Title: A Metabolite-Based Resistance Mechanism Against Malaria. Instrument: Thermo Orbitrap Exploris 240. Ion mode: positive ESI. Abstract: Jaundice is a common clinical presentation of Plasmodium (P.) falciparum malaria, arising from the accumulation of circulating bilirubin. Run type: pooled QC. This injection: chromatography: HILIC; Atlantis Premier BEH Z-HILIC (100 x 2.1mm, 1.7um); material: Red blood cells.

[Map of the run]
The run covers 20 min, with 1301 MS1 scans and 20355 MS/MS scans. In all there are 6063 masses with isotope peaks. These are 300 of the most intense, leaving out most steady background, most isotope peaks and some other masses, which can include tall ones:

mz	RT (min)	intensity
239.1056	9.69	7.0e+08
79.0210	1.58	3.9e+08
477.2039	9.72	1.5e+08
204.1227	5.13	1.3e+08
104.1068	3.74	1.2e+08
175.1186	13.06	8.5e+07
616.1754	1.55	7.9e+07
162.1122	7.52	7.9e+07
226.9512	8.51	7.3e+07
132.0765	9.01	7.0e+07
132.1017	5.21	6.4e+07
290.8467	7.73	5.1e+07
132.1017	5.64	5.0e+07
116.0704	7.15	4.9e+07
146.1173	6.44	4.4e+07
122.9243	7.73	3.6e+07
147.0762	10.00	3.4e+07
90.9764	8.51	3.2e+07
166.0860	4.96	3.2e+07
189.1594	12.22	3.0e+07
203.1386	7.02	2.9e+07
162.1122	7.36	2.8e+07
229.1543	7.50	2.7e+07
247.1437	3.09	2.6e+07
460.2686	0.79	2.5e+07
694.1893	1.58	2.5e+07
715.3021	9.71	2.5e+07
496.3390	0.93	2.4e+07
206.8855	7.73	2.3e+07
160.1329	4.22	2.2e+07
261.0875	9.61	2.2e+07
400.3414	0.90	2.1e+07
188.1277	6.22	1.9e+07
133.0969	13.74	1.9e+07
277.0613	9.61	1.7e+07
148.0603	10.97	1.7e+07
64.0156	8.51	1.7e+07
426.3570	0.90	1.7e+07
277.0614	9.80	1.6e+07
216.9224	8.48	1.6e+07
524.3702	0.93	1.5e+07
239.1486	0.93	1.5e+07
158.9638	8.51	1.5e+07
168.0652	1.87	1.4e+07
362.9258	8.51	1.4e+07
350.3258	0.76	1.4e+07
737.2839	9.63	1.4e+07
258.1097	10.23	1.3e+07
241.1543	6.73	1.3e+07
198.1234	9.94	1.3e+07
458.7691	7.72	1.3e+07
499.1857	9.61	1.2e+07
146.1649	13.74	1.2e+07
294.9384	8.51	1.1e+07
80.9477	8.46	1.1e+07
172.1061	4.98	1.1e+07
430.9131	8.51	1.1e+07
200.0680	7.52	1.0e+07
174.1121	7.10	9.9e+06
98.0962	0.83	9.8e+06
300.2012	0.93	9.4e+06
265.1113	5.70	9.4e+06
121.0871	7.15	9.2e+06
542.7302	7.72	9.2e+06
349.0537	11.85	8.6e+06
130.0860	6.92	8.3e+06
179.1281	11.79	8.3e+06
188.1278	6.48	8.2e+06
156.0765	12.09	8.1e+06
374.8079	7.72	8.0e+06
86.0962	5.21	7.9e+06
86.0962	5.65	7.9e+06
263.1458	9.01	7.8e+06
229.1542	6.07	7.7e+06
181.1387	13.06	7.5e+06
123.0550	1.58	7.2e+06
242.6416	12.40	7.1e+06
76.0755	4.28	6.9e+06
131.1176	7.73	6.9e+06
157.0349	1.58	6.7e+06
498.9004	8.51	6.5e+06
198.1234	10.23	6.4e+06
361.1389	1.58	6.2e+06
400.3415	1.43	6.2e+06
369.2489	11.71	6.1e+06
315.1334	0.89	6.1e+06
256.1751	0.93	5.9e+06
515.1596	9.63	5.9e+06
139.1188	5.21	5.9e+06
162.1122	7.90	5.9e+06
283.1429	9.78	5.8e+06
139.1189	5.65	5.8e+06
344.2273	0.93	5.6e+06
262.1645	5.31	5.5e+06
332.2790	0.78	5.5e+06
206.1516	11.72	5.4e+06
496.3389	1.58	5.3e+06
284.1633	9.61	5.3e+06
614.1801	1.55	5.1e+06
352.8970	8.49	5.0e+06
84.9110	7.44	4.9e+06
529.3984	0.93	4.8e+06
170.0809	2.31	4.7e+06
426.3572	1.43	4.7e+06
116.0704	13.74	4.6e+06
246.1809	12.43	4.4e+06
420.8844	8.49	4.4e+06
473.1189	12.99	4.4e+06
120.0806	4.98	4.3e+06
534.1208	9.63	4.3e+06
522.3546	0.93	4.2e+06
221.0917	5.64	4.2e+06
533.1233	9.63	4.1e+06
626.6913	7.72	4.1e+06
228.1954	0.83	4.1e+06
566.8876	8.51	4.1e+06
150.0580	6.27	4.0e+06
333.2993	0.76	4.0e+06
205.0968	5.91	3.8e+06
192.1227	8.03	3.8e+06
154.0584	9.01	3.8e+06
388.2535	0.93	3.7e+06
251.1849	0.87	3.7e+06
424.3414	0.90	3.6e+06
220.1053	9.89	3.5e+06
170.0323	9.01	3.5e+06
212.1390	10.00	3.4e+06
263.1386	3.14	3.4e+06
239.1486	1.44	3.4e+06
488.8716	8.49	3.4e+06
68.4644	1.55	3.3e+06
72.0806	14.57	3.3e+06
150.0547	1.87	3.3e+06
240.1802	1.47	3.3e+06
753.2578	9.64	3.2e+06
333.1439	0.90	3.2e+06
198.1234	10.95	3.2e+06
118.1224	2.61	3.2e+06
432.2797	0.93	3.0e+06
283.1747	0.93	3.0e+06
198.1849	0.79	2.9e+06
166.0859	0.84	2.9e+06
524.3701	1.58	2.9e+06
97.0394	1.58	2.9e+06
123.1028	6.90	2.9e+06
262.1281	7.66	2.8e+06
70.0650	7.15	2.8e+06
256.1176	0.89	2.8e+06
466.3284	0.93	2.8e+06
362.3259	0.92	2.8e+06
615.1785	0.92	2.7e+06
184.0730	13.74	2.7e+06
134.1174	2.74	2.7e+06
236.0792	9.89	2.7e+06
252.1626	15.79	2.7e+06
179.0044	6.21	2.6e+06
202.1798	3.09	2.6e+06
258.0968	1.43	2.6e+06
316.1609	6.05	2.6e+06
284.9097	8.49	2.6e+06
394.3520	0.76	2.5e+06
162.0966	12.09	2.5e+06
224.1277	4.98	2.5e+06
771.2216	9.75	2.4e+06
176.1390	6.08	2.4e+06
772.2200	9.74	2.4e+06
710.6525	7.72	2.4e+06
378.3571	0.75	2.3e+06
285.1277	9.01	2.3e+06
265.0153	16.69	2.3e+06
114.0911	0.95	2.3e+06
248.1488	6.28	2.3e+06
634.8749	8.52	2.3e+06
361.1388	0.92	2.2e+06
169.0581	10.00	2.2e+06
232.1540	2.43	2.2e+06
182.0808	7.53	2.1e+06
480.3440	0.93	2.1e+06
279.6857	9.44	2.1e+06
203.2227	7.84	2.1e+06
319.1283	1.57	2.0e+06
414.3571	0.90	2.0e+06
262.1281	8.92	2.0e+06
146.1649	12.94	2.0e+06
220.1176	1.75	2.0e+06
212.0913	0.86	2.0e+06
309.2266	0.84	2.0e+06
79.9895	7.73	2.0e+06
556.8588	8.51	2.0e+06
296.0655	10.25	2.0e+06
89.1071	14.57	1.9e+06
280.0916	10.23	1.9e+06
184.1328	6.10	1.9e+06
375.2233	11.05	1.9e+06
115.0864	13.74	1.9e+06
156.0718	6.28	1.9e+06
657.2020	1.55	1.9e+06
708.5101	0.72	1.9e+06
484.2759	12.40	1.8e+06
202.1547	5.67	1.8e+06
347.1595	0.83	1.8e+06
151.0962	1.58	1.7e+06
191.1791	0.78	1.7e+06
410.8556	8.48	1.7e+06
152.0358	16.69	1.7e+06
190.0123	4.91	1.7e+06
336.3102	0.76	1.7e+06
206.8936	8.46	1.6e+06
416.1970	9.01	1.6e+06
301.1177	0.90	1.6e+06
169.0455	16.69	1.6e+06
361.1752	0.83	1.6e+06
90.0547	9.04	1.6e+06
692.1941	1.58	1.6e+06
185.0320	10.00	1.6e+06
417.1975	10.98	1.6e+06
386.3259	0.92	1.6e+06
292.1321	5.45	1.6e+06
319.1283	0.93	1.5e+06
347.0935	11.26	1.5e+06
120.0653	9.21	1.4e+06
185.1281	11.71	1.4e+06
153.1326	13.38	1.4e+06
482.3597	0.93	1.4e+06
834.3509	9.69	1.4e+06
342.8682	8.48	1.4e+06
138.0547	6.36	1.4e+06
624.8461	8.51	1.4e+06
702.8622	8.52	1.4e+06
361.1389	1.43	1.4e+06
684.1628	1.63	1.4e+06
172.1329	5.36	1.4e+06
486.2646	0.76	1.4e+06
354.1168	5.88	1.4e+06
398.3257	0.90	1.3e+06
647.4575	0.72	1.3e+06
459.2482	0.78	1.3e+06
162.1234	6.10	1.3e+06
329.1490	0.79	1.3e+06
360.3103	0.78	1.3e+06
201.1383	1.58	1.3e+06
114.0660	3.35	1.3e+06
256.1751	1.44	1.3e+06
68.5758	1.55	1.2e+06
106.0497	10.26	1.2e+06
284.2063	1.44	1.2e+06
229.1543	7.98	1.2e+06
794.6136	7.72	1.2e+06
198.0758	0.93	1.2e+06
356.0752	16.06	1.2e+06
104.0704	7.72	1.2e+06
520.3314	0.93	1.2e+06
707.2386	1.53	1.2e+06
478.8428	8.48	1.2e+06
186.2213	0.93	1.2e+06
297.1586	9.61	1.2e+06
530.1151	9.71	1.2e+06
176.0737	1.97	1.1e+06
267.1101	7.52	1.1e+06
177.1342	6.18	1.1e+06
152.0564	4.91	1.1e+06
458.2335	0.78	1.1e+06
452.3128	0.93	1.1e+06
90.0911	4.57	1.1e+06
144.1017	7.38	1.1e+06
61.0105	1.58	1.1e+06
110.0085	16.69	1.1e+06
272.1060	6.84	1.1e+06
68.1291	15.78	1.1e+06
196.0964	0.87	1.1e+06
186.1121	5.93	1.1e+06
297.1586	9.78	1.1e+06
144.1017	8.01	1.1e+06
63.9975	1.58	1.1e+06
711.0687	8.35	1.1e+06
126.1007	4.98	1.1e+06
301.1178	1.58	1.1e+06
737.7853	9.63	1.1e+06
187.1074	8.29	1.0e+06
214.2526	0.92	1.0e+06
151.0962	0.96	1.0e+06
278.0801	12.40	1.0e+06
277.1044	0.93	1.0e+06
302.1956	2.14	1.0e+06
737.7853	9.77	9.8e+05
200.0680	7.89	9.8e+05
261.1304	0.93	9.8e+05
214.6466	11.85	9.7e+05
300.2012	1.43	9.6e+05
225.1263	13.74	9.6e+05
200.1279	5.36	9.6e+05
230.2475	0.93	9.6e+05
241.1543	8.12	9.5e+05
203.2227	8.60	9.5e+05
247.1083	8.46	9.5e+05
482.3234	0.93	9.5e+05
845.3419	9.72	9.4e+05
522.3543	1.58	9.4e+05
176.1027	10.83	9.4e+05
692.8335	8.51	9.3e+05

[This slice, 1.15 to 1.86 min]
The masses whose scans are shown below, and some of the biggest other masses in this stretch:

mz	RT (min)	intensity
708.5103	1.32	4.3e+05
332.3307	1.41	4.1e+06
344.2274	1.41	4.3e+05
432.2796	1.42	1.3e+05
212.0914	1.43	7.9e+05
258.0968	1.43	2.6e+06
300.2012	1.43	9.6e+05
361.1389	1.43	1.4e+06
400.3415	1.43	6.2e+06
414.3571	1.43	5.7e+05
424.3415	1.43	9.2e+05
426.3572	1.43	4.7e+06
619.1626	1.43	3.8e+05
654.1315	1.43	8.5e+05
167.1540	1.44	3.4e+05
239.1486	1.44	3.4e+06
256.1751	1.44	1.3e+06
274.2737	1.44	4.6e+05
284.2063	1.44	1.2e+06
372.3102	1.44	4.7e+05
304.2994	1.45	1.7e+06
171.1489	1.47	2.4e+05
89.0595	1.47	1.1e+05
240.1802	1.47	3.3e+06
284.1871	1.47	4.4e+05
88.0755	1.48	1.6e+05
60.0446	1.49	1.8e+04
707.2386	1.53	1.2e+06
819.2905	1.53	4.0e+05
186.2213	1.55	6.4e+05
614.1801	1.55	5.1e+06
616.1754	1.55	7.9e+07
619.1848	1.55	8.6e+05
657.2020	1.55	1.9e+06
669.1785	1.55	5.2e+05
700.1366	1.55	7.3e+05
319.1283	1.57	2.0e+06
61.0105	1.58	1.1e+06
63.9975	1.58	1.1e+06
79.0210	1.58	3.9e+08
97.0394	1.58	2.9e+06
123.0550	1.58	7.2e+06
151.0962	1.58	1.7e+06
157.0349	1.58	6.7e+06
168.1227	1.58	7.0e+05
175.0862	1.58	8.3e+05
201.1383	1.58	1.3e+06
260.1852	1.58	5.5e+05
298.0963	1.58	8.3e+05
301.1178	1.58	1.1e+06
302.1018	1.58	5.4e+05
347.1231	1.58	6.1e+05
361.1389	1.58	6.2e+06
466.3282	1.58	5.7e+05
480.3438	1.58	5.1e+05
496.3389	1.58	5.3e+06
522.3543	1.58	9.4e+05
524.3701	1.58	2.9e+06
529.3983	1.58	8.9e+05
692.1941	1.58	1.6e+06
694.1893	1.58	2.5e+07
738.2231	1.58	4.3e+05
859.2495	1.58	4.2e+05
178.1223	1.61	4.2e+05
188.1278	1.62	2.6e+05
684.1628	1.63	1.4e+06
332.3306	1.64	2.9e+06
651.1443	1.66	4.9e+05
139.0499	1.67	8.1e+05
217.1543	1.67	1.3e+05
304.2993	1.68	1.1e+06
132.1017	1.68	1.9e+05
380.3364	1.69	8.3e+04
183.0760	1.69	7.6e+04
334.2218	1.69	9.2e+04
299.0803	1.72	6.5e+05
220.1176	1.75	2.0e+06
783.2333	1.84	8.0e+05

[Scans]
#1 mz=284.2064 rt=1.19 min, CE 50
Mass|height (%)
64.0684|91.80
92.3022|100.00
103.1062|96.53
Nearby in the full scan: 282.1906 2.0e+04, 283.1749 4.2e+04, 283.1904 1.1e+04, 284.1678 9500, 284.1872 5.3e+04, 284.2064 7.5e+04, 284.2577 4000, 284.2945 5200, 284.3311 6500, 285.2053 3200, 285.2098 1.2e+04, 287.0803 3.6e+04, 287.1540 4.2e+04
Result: Best ion formula, uncertain: C12H30NO6+. This scan alone may not settle the call. Some main peaks are unassigned, so the spectrum may be mixed. The spectrum may be mixed.

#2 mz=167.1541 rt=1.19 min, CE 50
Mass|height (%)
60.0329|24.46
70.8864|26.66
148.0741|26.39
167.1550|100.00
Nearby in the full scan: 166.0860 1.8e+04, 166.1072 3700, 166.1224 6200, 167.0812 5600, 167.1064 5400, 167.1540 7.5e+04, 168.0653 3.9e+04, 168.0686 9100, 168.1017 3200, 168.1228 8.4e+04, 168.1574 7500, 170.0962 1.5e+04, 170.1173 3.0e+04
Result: Best ion formula, uncertain: C10H19N2+.

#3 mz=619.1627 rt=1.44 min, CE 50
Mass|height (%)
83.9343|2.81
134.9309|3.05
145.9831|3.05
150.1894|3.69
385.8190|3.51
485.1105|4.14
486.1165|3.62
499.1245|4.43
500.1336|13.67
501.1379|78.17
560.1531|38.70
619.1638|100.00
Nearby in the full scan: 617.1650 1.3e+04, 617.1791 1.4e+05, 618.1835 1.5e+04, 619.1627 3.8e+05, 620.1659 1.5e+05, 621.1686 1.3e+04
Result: Level 4: C23H34F2KN4O9S+.
Peak formulas, by exact mass:
619.1638: C23H34F2KN4O9S+ precursor
500.1336: C20H31KNO9S+
486.1165: C20H27F2KNO6S+

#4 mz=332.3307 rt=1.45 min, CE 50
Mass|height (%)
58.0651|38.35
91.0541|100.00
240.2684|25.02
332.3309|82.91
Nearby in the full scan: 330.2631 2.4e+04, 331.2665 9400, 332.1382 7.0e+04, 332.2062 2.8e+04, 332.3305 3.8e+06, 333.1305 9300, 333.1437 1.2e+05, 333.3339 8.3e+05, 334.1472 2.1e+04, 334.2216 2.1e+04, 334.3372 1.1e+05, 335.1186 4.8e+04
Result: Benzyl-dimethyl-tetradecylammonium, CCCCCCCCCCCCCC[N+](C)(C)Cc1ccccc1 or a close isomer (C23H42N, [M]+). (p = 0.97). Class: Benzene and substituted derivatives.
Peak formulas, by exact mass:
332.3309: C23H42N+ precursor
240.2684: C16H34N+
91.0541: C7H7+
58.0651: C3H8N+

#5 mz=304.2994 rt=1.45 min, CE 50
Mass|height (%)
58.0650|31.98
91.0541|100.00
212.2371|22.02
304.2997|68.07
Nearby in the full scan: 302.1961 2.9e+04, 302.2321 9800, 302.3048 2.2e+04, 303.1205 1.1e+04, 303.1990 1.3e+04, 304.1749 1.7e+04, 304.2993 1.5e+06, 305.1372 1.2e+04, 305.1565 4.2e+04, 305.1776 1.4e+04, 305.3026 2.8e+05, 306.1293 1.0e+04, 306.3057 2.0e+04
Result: Composition C21H38N+; not identified further. (p = 1.00). Class: Benzene and substituted derivatives.
Peak formulas, by exact mass:
304.2997: C21H38N+ precursor
212.2371: C14H30N+
91.0541: C7H7+
58.0650: C3H8N+

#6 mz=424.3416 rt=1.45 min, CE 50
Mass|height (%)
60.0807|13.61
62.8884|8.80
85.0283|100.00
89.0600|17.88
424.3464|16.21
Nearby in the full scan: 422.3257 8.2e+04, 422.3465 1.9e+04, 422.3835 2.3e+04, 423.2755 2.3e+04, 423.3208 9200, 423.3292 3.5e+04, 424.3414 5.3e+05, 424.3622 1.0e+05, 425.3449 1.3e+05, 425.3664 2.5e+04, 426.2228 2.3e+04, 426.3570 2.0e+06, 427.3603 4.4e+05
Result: Composition C25H46NO4+; not identified further. (p = 1.00). Class: Fatty Acyls.
Peak formulas, by exact mass:
424.3464: C25H46NO4+ precursor
85.0283: C4H5O2+
60.0807: C3H10N+

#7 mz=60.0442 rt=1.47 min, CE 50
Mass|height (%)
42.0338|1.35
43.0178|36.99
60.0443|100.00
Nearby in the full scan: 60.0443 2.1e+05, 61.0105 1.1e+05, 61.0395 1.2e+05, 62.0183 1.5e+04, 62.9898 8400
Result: Composition C2H6NO+; not identified further. (p = 1.00). Class: Carboximidic acids and derivatives.
Peak formulas, by exact mass:
60.0443: C2H6NO+ precursor
43.0178: C2H3O+

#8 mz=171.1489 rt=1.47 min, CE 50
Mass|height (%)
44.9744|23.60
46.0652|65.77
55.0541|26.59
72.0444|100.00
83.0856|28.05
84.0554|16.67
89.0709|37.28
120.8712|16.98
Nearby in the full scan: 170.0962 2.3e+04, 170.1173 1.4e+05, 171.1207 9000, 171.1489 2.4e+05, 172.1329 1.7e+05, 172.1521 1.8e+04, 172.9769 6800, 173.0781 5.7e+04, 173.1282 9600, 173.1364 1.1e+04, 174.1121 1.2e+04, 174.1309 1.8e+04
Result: 3-Cyclohexyl-1,1-dimethylurea, CN(C)C(=O)NC1CCCCC1 or a close isomer (C9H18N2O, [M+H]+). (p = 0.95). Class: Organic carbonic acids and derivatives.
Peak formulas, by exact mass:
89.0709: C3H9N2O+
83.0856: C6H11+
72.0444: C3H6NO+
55.0541: C4H7+
46.0652: C2H8N+
Structure candidates for C9H18N2O [M+H]+, most likely first:
3-Cyclohexyl-1,1-dimethylurea, CN(C)C(=O)NC1CCCCC1 (0.45)
other (0.55)

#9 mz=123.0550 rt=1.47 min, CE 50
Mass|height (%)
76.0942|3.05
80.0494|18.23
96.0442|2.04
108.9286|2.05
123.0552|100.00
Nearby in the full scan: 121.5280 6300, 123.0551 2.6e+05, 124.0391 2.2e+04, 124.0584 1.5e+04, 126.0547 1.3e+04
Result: Ion C6H7N2O+, likely [M+H]+ of C6H6N2O; structure open. (p = 0.97).
Peak formulas, by exact mass:
123.0552: C6H7N2O+ precursor
96.0442: C5H6NO+
80.0494: C5H6N+
Structure candidates for C6H6N2O [M+H]+, most likely first:
Nicotinamide, NC(=O)c1cccnc1 (0.49)
Isonicotinamide, NC(=O)c1ccncc1 (0.35)
other (0.16)

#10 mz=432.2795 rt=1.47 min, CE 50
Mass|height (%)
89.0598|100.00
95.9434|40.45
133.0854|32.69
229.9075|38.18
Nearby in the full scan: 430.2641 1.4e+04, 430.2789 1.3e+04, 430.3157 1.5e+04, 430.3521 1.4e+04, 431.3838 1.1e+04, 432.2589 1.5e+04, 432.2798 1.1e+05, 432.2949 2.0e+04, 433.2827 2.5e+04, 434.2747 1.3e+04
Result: Composition C18H42NO10+; not identified further. (p = 0.93).
Peak formulas, by exact mass:
133.0854: C6H13O3+
89.0598: C4H9O2+

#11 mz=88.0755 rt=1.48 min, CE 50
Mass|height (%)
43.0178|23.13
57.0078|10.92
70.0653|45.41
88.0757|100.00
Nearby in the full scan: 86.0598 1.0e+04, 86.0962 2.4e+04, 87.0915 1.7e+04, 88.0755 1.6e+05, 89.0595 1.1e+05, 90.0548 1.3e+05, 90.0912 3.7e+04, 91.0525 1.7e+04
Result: Ion C4H10NO+, likely [M+H]+ of C4H9NO; structure open. (p = 0.90).
Peak formulas, by exact mass:
88.0757: C4H10NO+ precursor
70.0653: C4H8N+
43.0178: C2H3O+
Structure candidates for C4H9NO [M+H]+, most likely first:
3-aminobut-3-en-2-ol, C=C(N)C(C)O (0.15)
2-(1-Aziridinyl)ethanol, OCCN1CC1 (0.07)
(1-methylaziridin-2-yl)methanol, CN1CC1CO (0.04)
other (0.74)

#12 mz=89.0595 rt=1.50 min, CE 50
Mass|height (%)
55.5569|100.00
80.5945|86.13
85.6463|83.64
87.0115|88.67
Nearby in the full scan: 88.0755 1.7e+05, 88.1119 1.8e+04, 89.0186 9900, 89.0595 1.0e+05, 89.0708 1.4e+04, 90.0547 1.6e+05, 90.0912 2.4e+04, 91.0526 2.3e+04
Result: Composition C4H9O2+; not identified further. This scan alone may not settle the call. Some main peaks are unassigned, so the spectrum may be mixed.

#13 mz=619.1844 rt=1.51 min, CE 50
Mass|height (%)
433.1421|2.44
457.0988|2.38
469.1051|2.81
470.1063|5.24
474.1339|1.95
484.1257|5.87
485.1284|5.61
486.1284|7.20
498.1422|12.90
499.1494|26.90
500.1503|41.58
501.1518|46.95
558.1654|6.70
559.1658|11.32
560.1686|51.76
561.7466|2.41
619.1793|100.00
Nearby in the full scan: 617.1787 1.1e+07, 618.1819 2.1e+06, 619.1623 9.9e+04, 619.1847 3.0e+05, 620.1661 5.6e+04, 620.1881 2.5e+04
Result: Candidate ion formulas, none certain: C34H30F3N2O4S+ 0.27.

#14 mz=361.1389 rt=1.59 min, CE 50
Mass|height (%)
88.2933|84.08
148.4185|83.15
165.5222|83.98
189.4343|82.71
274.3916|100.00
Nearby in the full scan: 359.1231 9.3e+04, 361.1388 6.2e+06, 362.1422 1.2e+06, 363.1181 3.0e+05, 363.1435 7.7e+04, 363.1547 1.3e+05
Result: Composition C18H21N2O6+; not identified further. This scan alone may not settle the call. Some main peaks are unassigned, so the spectrum may be mixed.

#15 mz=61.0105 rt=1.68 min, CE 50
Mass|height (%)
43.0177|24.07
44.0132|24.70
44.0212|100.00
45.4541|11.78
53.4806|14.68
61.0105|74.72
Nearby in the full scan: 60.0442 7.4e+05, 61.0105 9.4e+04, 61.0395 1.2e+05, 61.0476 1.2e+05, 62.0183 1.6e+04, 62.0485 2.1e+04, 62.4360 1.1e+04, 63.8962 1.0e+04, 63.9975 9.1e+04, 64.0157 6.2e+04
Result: Best ion formula, uncertain: C2H5S+. Another ion of the same compound would help confirm this. The spectrum may be mixed.

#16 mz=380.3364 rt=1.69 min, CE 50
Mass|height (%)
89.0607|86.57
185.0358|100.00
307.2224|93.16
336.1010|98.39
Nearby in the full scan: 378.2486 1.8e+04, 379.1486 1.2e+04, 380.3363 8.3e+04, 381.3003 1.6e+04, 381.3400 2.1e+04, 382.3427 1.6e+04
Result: Best ion formula, uncertain: C20H46NO5+. This scan alone may not settle the call. Some main peaks are unassigned, so the spectrum may be mixed.

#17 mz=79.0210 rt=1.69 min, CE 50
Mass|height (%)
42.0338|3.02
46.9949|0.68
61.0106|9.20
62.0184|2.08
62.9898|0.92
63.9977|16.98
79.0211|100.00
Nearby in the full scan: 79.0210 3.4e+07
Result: [M+H]+ of C2H6OS, probably Dimethyl sulfoxide, C[S+](C)[O-]. (p = 0.77).
Peak formulas, by exact mass:
79.0211: C2H7OS+ precursor
62.9898: CH3OS+
61.0106: C2H5S+
Structure candidates for C2H6OS [M+H]+, most likely first:
Dimethyl sulfoxide, C[S+](C)[O-] (0.77)
other (0.23)

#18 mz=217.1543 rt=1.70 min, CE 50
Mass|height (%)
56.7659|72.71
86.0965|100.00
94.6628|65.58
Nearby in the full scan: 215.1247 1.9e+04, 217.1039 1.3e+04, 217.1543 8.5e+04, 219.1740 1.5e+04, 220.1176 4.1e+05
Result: Composition C10H21N2O3+; not identified further. This scan alone may not settle the call. Some main peaks are unassigned, so the spectrum may be mixed.

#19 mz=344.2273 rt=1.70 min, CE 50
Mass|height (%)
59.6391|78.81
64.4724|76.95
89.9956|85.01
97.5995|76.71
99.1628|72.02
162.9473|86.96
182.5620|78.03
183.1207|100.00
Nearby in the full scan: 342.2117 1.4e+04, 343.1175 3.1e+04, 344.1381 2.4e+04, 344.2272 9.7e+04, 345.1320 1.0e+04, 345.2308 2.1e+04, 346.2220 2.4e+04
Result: Best ion formula, uncertain: C14H34NO8+. This scan alone may not settle the call. Some main peaks are unassigned, so the spectrum may be mixed.

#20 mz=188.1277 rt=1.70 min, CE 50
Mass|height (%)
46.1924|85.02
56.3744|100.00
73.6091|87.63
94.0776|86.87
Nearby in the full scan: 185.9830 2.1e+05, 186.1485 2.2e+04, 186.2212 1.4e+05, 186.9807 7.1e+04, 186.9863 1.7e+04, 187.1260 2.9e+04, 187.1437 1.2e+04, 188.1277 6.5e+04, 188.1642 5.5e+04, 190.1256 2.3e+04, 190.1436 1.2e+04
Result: Composition C9H18NO3+; not identified further. This scan alone may not settle the call. Some main peaks are unassigned, so the spectrum may be mixed.

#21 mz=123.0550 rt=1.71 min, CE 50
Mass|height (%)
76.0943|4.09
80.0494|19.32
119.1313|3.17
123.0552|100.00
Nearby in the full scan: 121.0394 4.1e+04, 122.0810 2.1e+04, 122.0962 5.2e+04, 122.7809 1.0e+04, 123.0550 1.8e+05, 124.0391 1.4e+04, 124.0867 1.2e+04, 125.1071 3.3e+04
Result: Ion C6H7N2O+, likely [M+H]+ of C6H6N2O; structure open. (p = 0.91).
Peak formulas, by exact mass:
123.0552: C6H7N2O+ precursor
80.0494: C5H6N+
Structure candidates for C6H6N2O [M+H]+, most likely first:
Nicotinamide, NC(=O)c1cccnc1 (0.43)
Isonicotinamide, NC(=O)c1ccncc1 (0.09)
4H-pyrrolo[1,2-e][1,2,5]oxadiazine, C1=NOc2cccn2C1 (0.04)
other (0.44)

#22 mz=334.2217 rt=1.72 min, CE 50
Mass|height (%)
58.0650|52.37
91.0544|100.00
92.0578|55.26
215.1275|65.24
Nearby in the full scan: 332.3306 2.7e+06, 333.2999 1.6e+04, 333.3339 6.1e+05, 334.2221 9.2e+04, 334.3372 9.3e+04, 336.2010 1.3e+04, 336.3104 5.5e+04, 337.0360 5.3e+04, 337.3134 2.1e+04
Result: Best ion formula, uncertain: C16H32NO6+. Another ion of the same compound would help confirm this. (p = 0.86) The spectrum may be mixed.
Peak formulas, by exact mass:
215.1275: C11H19O4+
91.0544: C7H7+
58.0650: C3H8N+

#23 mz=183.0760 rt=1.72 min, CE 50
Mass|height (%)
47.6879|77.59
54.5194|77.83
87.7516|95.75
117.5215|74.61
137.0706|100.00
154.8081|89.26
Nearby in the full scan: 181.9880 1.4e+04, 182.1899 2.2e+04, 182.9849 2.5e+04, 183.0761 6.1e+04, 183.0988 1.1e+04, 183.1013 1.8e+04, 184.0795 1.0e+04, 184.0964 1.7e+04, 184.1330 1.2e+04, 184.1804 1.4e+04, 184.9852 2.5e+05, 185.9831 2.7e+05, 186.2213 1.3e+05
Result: Composition C8H11N2O3+; not identified further. This scan alone may not settle the call. Some main peaks are unassigned, so the spectrum may be mixed.

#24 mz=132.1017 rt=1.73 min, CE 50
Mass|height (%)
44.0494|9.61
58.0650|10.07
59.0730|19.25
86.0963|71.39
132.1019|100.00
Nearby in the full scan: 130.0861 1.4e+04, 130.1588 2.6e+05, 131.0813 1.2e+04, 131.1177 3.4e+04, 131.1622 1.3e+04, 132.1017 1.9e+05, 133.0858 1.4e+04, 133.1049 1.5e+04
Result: Ion C6H14NO2+, likely [M+H]+ of C6H13NO2; structure open. (p = 0.85). Class: Carboxylic acids and derivatives.
Peak formulas, by exact mass:
132.1019: C6H14NO2+ precursor
86.0963: C5H12N+
58.0650: C3H8N+
44.0494: C2H6N+
Structure candidates for C6H13NO2 [M+H]+, most likely first:
Leucine, CC(C)CC(N)C(=O)O (0.34)
2-(propylamino)propanoic acid, CCCNC(C)C(=O)O (0.04)
other (0.62)

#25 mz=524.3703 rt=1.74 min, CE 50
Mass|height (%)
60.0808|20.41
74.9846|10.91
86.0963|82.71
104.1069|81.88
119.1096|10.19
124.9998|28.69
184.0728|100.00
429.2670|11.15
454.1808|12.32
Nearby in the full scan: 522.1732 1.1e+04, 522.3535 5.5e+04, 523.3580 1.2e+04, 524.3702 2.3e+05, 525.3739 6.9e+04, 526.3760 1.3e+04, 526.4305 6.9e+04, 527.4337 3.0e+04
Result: Level 3: LPC 18:0 | C26H54NO7P | [M+H]+.
Peak formulas, by exact mass:
184.0728: C5H15NO4P+
124.9998: C2H6O4P+
104.1069: C5H14NO+
86.0963: C5H12N+
60.0808: C3H10N+

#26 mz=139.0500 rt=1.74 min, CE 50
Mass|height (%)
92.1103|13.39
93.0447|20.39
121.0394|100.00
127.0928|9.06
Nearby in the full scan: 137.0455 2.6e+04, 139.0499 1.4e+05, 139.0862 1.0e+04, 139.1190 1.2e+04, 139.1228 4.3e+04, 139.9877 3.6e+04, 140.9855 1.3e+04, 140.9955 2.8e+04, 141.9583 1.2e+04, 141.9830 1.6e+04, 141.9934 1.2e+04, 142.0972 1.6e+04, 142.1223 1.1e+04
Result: Ion C6H7N2O2+, likely [M+H]+ of C6H6N2O2; structure open. (p = 0.91).
Peak formulas, by exact mass:
121.0394: C6H5N2O+
93.0447: C5H5N2+
Structure candidates for C6H6N2O2 [M+H]+, most likely first:
Urocanic acid, O=C(O)C=Cc1cnc[nH]1 (0.43)
2-aminonicotinic acid, Nc1ncccc1C(=O)O (0.05)
Nicoxamat, O=C(NO)c1cccnc1 (0.05)
other (0.47)

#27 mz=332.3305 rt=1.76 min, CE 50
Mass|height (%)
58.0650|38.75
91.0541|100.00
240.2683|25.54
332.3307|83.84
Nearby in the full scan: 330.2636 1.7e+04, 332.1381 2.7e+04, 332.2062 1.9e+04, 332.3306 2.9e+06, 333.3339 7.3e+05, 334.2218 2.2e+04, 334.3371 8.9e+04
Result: Composition C23H42N+; not identified further. (p = 1.00). Class: Benzene and substituted derivatives.
Peak formulas, by exact mass:
332.3307: C23H42N+ precursor
240.2683: C16H34N+
91.0541: C7H7+
58.0650: C3H8N+

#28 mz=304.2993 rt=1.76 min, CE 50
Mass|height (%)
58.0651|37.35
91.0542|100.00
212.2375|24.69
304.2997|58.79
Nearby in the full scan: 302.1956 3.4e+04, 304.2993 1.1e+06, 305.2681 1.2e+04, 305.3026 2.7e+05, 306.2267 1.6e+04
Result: Benzododecinium, CCCCCCCCCCCC[N+](C)(C)Cc1ccccc1 or a close isomer (C21H38N, [M]+). (p = 0.97). Class: Benzene and substituted derivatives.
Peak formulas, by exact mass:
304.2997: C21H38N+ precursor
212.2375: C14H30N+
91.0542: C7H7+
58.0651: C3H8N+

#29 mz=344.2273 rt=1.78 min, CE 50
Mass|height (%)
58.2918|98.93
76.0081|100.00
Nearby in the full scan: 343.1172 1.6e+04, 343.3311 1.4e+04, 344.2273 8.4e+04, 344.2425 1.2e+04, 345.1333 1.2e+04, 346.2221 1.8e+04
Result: Best ion formula, uncertain: C14H34NO8+. This scan alone may not settle the call. Some main peaks are unassigned, so the spectrum may be mixed.

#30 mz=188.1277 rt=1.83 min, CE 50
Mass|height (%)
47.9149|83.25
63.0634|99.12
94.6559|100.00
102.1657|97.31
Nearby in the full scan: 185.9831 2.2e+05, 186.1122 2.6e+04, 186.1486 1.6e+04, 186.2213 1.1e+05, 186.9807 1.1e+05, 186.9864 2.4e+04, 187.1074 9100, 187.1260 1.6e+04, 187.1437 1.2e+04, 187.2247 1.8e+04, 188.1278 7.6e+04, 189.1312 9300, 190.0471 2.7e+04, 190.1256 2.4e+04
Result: Best ion formula, uncertain: C9H18NO3+. Another ion of the same compound would help confirm this. Some main peaks are unassigned, so the spectrum may be mixed.

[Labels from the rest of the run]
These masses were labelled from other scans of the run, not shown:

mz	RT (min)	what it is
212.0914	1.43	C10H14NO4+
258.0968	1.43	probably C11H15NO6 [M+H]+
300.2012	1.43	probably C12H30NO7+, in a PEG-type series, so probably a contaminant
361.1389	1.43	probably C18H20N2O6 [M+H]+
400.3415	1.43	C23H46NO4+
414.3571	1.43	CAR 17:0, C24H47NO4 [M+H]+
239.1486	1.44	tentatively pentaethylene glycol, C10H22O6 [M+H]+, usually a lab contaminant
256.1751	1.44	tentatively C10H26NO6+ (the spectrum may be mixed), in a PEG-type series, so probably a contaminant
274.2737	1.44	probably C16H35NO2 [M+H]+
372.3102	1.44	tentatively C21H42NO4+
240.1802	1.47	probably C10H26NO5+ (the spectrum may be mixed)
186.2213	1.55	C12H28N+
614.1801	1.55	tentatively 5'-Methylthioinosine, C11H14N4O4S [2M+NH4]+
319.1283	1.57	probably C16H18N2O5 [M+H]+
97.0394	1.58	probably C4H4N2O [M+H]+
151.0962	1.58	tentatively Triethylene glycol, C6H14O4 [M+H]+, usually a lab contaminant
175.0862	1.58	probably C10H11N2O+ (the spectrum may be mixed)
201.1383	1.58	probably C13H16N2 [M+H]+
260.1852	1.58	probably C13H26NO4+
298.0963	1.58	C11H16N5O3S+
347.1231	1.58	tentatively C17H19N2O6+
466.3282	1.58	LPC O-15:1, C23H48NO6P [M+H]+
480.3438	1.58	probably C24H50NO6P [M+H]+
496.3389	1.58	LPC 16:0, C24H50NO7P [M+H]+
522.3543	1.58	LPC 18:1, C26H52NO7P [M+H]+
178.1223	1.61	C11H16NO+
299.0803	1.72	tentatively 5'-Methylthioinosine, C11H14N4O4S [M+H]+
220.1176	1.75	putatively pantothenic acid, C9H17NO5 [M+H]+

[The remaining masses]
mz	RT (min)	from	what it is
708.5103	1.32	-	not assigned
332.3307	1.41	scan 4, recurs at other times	Benzyl-dimethyl-tetradecylammonium or an isomer, C23H42N [M]+, usually a lab contaminant (perhaps background, or a peak's tail)
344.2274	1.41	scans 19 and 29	tentatively C14H34NO8+ (the spectrum may be mixed), in a PEG-type series, so probably a contaminant
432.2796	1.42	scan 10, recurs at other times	C18H42NO10+ (perhaps background, or a peak's tail)
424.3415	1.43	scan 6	C25H46NO4+
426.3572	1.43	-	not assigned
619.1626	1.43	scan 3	C23H34F2KN4O9S+
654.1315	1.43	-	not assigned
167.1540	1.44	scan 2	tentatively C10H19N2+
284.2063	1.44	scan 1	tentatively C12H30NO6+ (the spectrum may be mixed)
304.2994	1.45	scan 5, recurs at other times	C21H38N+ (perhaps background, or a peak's tail)
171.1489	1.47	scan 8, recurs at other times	3-Cyclohexyl-1,1-dimethylurea or an isomer, C9H18N2O [M+H]+ (perhaps background, or a peak's tail)
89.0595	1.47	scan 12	probably C4H9O2+ (the spectrum may be mixed)
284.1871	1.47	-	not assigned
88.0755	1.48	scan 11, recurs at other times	probably C4H9NO [M+H]+ (perhaps background, or a peak's tail)
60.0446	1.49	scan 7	C2H6NO+
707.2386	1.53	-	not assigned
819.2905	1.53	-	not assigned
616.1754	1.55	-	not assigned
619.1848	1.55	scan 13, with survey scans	probably an isotope peak of 616.1754
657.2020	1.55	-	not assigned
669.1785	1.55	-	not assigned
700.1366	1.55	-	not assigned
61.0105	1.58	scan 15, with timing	C2H5S+, probably an in-source fragment of the molecule that gives 79.0210 (likely Dimethyl sulfoxide), usually a lab contaminant
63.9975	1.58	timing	probably an in-source fragment of the molecule that gives 79.0210 (likely Dimethyl sulfoxide), usually a lab contaminant
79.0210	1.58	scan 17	likely Dimethyl sulfoxide, C2H6OS [M+H]+, usually a lab contaminant
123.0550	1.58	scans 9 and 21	probably C6H6N2O [M+H]+
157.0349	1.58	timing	probably [2M+H]+ of the molecule that gives 79.0210 (likely Dimethyl sulfoxide), usually a lab contaminant
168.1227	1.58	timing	probably [M+NH4]+ of the molecule that gives 151.0962 (tentatively Triethylene glycol), usually a lab contaminant
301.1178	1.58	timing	probably [M+H-H2O]+ of the molecule that gives 319.1283 (C16H18N2O5)
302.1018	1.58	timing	probably [M+H-NH3]+ of the molecule that gives 319.1283 (C16H18N2O5)
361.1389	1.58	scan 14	probably C18H21N2O6+ (the spectrum may be mixed)
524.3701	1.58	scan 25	LPC 18:0, C26H54NO7P [M+H]+
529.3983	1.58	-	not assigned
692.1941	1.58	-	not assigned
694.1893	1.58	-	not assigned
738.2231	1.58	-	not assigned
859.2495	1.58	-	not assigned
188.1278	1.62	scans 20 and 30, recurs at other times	probably C9H18NO3+ (the spectrum may be mixed) (perhaps background, or a peak's tail)
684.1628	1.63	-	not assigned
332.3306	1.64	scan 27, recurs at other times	C23H42N+ (perhaps background, or a peak's tail)
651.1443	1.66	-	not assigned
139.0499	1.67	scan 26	probably C6H6N2O2 [M+H]+
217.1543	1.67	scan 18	probably C10H21N2O3+ (the spectrum may be mixed)
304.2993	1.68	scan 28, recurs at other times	Benzododecinium or an isomer, C21H38N [M]+, usually a lab contaminant (perhaps background, or a peak's tail)
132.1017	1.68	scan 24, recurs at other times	probably C6H13NO2 [M+H]+ (perhaps background, or a peak's tail)
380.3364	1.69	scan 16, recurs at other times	tentatively C20H46NO5+ (the spectrum may be mixed) (perhaps background, or a peak's tail)
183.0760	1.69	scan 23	probably C8H11N2O3+ (the spectrum may be mixed)
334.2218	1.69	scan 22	tentatively C16H32NO6+ (the spectrum may be mixed)
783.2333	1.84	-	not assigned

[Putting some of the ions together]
- At 1.57 min, 3 masses probably come from one molecule, C16H18N2O5: 319.1283 [M+H]+, 301.1178 [M+H-H2O]+ and 302.1018 [M+H-NH3]+.
- At 1.58 min, 4 masses probably come from one molecule, likely Dimethyl sulfoxide (C2H6OS), usually a lab contaminant: 79.0210 [M+H]+, 157.0349 [2M+H]+, 61.0105 fragment and 63.9975 fragment.
- At 1.58 min, 2 masses probably come from one molecule, tentatively Triethylene glycol (C6H14O4), usually a lab contaminant: 151.0962 [M+H]+ and 168.1227 [M+NH4]+.